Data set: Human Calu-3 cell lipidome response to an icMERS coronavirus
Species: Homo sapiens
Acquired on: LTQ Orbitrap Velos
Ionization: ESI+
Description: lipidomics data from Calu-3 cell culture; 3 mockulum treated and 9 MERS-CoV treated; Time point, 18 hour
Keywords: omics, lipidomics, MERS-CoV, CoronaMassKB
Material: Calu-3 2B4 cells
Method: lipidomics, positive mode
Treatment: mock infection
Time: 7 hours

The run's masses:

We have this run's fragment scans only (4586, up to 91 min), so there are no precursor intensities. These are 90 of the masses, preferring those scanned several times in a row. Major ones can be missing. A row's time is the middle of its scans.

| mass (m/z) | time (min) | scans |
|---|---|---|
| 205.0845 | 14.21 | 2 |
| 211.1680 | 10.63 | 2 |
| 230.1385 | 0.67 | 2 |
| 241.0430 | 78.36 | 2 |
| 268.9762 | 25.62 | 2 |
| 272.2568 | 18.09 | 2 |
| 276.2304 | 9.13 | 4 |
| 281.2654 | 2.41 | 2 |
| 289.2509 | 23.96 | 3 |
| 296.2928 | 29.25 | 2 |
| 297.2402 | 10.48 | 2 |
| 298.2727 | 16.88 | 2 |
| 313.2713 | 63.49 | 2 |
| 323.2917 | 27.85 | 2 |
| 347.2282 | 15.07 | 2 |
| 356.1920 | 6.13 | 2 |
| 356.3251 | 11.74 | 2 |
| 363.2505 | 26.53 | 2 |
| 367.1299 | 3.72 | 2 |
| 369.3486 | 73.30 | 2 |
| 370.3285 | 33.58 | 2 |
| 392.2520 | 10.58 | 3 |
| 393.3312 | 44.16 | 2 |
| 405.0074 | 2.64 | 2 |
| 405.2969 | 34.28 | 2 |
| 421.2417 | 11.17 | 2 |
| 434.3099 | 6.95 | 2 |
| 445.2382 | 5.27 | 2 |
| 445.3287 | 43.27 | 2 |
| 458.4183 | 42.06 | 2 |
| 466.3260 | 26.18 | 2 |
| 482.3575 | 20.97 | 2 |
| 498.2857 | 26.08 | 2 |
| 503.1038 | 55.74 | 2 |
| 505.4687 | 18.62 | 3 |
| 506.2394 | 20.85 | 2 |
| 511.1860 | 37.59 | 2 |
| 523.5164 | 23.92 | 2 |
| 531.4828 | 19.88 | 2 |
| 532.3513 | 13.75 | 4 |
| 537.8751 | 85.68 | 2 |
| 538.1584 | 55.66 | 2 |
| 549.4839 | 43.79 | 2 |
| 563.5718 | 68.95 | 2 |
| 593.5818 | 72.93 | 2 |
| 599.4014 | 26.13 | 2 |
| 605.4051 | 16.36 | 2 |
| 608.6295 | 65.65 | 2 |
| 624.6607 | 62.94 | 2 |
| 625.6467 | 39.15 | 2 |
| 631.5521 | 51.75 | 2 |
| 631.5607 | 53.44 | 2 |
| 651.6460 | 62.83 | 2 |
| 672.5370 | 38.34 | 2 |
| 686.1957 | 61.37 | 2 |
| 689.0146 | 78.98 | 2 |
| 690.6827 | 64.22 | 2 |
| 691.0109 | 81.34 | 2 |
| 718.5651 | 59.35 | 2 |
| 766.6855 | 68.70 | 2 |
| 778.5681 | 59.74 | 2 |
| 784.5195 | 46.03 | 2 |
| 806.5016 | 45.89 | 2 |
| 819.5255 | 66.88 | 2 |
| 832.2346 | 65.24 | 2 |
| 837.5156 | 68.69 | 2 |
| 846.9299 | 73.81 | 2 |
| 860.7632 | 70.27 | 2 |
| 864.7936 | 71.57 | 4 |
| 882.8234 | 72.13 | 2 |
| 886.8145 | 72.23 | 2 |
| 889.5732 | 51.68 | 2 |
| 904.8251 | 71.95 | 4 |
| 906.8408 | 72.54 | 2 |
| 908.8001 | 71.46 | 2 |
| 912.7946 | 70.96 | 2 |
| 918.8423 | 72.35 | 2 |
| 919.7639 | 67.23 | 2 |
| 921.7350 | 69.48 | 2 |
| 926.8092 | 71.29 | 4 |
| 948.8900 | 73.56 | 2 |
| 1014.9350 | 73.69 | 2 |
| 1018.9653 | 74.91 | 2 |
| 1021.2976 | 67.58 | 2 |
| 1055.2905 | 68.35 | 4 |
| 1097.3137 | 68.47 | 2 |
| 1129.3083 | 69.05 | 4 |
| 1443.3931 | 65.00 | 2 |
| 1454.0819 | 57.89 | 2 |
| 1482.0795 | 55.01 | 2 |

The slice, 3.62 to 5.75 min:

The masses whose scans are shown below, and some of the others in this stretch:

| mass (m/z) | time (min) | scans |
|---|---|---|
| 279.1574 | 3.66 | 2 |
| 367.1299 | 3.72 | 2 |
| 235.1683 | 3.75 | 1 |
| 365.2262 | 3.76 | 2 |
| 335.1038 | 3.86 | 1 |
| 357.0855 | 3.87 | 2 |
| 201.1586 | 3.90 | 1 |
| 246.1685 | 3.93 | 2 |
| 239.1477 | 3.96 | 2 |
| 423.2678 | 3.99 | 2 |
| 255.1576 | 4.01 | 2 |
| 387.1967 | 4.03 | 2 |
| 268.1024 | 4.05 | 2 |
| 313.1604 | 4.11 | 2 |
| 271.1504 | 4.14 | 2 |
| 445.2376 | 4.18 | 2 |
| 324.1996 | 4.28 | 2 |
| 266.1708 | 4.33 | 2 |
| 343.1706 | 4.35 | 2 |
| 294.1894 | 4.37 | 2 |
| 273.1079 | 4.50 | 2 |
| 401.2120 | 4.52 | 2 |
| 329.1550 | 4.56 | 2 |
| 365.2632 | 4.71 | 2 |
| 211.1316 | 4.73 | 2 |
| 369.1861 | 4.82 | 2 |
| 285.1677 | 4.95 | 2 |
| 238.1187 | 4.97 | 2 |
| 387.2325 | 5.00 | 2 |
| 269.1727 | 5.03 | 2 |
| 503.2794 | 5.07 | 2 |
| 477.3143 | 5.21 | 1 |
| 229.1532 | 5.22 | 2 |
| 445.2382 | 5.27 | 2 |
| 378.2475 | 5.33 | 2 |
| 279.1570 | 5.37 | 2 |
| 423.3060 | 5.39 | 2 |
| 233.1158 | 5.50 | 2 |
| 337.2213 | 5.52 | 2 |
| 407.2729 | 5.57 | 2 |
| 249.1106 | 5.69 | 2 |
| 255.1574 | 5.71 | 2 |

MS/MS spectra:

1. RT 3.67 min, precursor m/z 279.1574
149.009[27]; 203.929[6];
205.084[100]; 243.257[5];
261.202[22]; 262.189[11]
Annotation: Composition C16H23O4+; not identified further. This scan alone may not settle the call. Some main peaks are unassigned, so the spectrum may be mixed.

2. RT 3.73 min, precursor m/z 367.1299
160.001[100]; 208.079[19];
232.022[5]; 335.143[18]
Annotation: Composition C17H23N2O5S+; not identified further. This scan alone may not settle the call. Some main peaks are unassigned, so the spectrum may be mixed.

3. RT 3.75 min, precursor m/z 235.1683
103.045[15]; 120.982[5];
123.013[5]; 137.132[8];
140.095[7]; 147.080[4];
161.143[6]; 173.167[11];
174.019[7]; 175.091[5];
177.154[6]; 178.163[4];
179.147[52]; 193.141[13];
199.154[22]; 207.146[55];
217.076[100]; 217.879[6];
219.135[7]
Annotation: Tentative composition C15H23O2+. This scan alone may not settle the call. Some main peaks are unassigned, so the spectrum may be mixed.

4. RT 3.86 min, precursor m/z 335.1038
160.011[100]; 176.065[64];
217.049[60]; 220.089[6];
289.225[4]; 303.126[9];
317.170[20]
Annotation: Composition C16H19N2O4S+; not identified further. This scan alone may not settle the call. Confidence 0.98.
Annotated peaks: 176.065 C11H12S+•; 217.049 C12H9O4+

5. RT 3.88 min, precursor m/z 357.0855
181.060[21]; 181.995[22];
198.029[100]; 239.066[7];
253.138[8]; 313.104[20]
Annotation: [M+Na]+ of C16H18N2O4S; probably Penicillin G, CC1(C)SC2C(NC(=O)Cc3ccccc3)C(=O)N2C1C(=O)O or a near isomer. Confidence 0.83. Class: Peptidomimetics. This scan alone may not settle the call.
Annotated peaks: 181.060 C8H9N2O3+; 198.029 C10H7NaO3+•

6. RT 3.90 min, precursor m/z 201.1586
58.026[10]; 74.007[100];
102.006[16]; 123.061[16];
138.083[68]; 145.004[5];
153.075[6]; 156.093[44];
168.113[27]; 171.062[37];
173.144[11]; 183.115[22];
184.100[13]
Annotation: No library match. Formula: undetermined.

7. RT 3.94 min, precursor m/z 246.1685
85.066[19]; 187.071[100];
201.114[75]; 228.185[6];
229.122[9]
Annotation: Tentative composition C12H24NO4+. Some main peaks are unassigned, so the spectrum may be mixed.

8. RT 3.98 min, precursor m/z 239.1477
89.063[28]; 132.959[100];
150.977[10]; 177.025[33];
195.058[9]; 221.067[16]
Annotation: Composition C10H23O6+; not identified further. This scan alone may not settle the call. Some main peaks are unassigned, so the spectrum may be mixed.

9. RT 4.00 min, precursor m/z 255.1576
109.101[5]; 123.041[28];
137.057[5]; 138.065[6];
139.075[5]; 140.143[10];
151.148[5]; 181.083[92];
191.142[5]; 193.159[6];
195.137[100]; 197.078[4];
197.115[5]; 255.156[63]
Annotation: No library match. Formula: undetermined. Mass differences fit C2H4O2 to 195.137. By mass alone: 151.148 C11H19+, 109.101 C8H13+.

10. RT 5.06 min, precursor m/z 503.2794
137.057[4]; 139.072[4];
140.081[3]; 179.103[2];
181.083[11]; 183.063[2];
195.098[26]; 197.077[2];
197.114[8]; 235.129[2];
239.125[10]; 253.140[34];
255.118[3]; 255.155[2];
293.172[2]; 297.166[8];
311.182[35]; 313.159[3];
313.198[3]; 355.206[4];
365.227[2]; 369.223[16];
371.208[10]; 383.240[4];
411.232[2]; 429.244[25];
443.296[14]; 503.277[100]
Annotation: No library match. Formula candidates: C23H44NaO10+, score 0.19.

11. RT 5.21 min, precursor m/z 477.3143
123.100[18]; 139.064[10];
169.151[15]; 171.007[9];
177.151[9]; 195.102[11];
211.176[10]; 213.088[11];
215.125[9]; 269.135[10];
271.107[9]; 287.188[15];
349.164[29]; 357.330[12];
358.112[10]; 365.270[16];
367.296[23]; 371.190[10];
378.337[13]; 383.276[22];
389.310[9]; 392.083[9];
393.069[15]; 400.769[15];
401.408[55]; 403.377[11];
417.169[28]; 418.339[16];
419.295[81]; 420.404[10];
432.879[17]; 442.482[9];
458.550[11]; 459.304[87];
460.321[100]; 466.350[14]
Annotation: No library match. Formula: undetermined. Mass differences fit H2O to 459.304.

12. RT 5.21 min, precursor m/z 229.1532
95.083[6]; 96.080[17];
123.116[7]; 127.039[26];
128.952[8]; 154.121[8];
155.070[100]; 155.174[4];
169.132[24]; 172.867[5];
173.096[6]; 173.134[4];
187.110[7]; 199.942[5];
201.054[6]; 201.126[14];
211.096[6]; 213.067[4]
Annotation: Composition C11H21N2O3+; not identified further. This scan alone may not settle the call. Confidence 0.91.
Annotated peaks: 96.080 C6H10N+; 123.116 C9H15+; 127.039 C6H7O3+; 154.121 C9H16NO+ (C2H5NO2 lost); 155.070 C8H11O3+ (C3H10N2 lost); 169.132 C9H17N2O+ (C2H4O2 lost)

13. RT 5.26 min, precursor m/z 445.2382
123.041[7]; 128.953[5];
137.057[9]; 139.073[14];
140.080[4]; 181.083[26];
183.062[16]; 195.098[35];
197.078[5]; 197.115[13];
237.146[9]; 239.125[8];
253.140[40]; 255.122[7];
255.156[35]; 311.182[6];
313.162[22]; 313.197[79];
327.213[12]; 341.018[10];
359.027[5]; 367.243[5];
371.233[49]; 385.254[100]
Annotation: Tentative composition C20H38NaO9+. Confidence 0.69.
Annotated peaks: 123.041 C5H8NaO2+; 137.057 C6H10NaO2+; 139.073 C6H12NaO2+; 181.083 C8H14NaO3+; 183.062 C7H12NaO4+; 195.098 C9H16NaO3+; 197.078 C8H14NaO4+; 197.115 C9H18NaO3+; 237.146 C12H22NaO3+; 239.125 C11H20NaO4+; 253.140 C12H22NaO4+; 255.156 C12H24NaO4+; 311.182 C15H28NaO5+; 313.162 C14H26NaO6+; 313.197 C15H30NaO5+; 327.213 C16H32NaO5+; 367.243 C19H36NaO5+ (CH2O4 lost)

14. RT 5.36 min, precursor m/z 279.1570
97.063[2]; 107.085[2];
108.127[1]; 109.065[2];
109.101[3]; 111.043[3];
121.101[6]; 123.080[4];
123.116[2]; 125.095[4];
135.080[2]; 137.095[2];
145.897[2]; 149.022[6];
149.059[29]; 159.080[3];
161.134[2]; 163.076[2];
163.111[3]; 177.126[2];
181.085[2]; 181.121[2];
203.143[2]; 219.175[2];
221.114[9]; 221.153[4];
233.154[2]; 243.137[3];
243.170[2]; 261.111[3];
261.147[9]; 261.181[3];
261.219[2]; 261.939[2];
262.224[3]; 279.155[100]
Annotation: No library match. Formula: undetermined. Mass differences fit H2O to 261.147, 2 H2O to 243.137. By mass alone: 163.111 C11H15O+, 135.080 C9H11O+, 123.116 C9H15+, 121.101 C9H13+, 109.101 C8H13+, 109.065 C7H9O+, 107.085 C8H11+.

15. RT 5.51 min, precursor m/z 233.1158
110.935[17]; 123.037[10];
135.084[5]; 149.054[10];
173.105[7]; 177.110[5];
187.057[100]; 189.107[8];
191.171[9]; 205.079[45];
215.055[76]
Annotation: Composition C14H17O3+; not identified further. This scan alone may not settle the call. Some main peaks are unassigned, so the spectrum may be mixed.

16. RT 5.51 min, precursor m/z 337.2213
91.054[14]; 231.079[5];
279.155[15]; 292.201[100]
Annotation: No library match. Formula candidates: C17H29N4O3+, score 0.88. If right, neutral C17H28N4O3, [M+H]+. If C17H29N4O3+: assigned product ions: 292.201 C16H26N3O2+, 91.054 C7H7+. Mass differences fit CH3NO to 292.201.

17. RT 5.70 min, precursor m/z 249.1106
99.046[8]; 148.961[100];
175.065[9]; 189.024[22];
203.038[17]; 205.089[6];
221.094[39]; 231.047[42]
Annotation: Composition C14H17O4+; not identified further. This scan alone may not settle the call. Some main peaks are unassigned, so the spectrum may be mixed.

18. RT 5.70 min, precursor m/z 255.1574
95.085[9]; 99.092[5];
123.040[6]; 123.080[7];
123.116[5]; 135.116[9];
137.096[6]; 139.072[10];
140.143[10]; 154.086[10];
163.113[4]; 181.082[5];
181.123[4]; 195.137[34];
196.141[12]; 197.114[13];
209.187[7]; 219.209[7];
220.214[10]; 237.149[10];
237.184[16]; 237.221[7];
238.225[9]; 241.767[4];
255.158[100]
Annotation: Tentative composition C14H23O4+.

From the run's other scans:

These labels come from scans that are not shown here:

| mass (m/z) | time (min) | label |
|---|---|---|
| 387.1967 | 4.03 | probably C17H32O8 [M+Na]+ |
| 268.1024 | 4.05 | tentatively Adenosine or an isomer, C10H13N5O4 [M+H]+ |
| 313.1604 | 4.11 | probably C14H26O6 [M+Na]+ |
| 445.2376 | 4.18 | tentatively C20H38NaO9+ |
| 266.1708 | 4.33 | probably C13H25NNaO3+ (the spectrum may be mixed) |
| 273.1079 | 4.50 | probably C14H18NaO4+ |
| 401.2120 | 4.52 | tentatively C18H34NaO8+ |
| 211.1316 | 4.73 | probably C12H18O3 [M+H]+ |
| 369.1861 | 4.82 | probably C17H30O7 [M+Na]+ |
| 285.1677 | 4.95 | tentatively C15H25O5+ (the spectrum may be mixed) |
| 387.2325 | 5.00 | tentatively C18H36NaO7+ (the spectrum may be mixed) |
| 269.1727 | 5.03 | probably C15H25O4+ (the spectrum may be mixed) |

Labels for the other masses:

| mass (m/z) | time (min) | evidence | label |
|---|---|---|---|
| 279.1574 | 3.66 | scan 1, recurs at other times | probably C16H23O4+ (the spectrum may be mixed) (perhaps background, or a peak's tail) |
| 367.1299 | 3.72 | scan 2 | probably C17H23N2O5S+ (the spectrum may be mixed) |
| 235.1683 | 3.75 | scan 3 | tentatively C15H23O2+ (the spectrum may be mixed) |
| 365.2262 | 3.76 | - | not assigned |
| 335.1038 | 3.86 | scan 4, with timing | probably [M+H]+ of the molecule that gives 357.0855 (likely Penicillin G or an isomer) |
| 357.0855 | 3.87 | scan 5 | likely Penicillin G or an isomer, C16H18N2O4S [M+Na]+ |
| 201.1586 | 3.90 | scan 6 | not assigned |
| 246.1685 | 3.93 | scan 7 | tentatively C12H24NO4+ (the spectrum may be mixed) |
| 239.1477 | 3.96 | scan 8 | probably C10H23O6+ (the spectrum may be mixed) |
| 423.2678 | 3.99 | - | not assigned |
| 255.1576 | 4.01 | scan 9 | not assigned |
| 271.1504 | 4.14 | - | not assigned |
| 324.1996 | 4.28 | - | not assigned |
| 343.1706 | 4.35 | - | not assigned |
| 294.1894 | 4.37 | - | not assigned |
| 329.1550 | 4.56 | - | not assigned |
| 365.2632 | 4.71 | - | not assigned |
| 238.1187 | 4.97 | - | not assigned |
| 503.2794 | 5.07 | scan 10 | not assigned |
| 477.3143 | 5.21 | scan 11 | not assigned |
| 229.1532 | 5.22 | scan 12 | probably C11H21N2O3+ |
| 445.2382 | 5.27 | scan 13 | tentatively C20H38NaO9+ |
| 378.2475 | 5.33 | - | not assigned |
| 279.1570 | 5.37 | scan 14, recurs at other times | not assigned (perhaps background, or a peak's tail) |
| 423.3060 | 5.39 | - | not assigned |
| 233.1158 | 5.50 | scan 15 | probably C14H17O3+ (the spectrum may be mixed) |
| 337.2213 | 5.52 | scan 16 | not assigned |
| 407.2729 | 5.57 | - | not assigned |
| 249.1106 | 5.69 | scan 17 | probably C14H17O4+ (the spectrum may be mixed) |
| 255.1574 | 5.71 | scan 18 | tentatively C14H23O4+ |

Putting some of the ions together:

- At 3.87 min, 2 masses probably come from one molecule, likely Penicillin G or an isomer (C16H18N2O4S): 357.0855 [M+Na]+ and 335.1038 [M+H]+.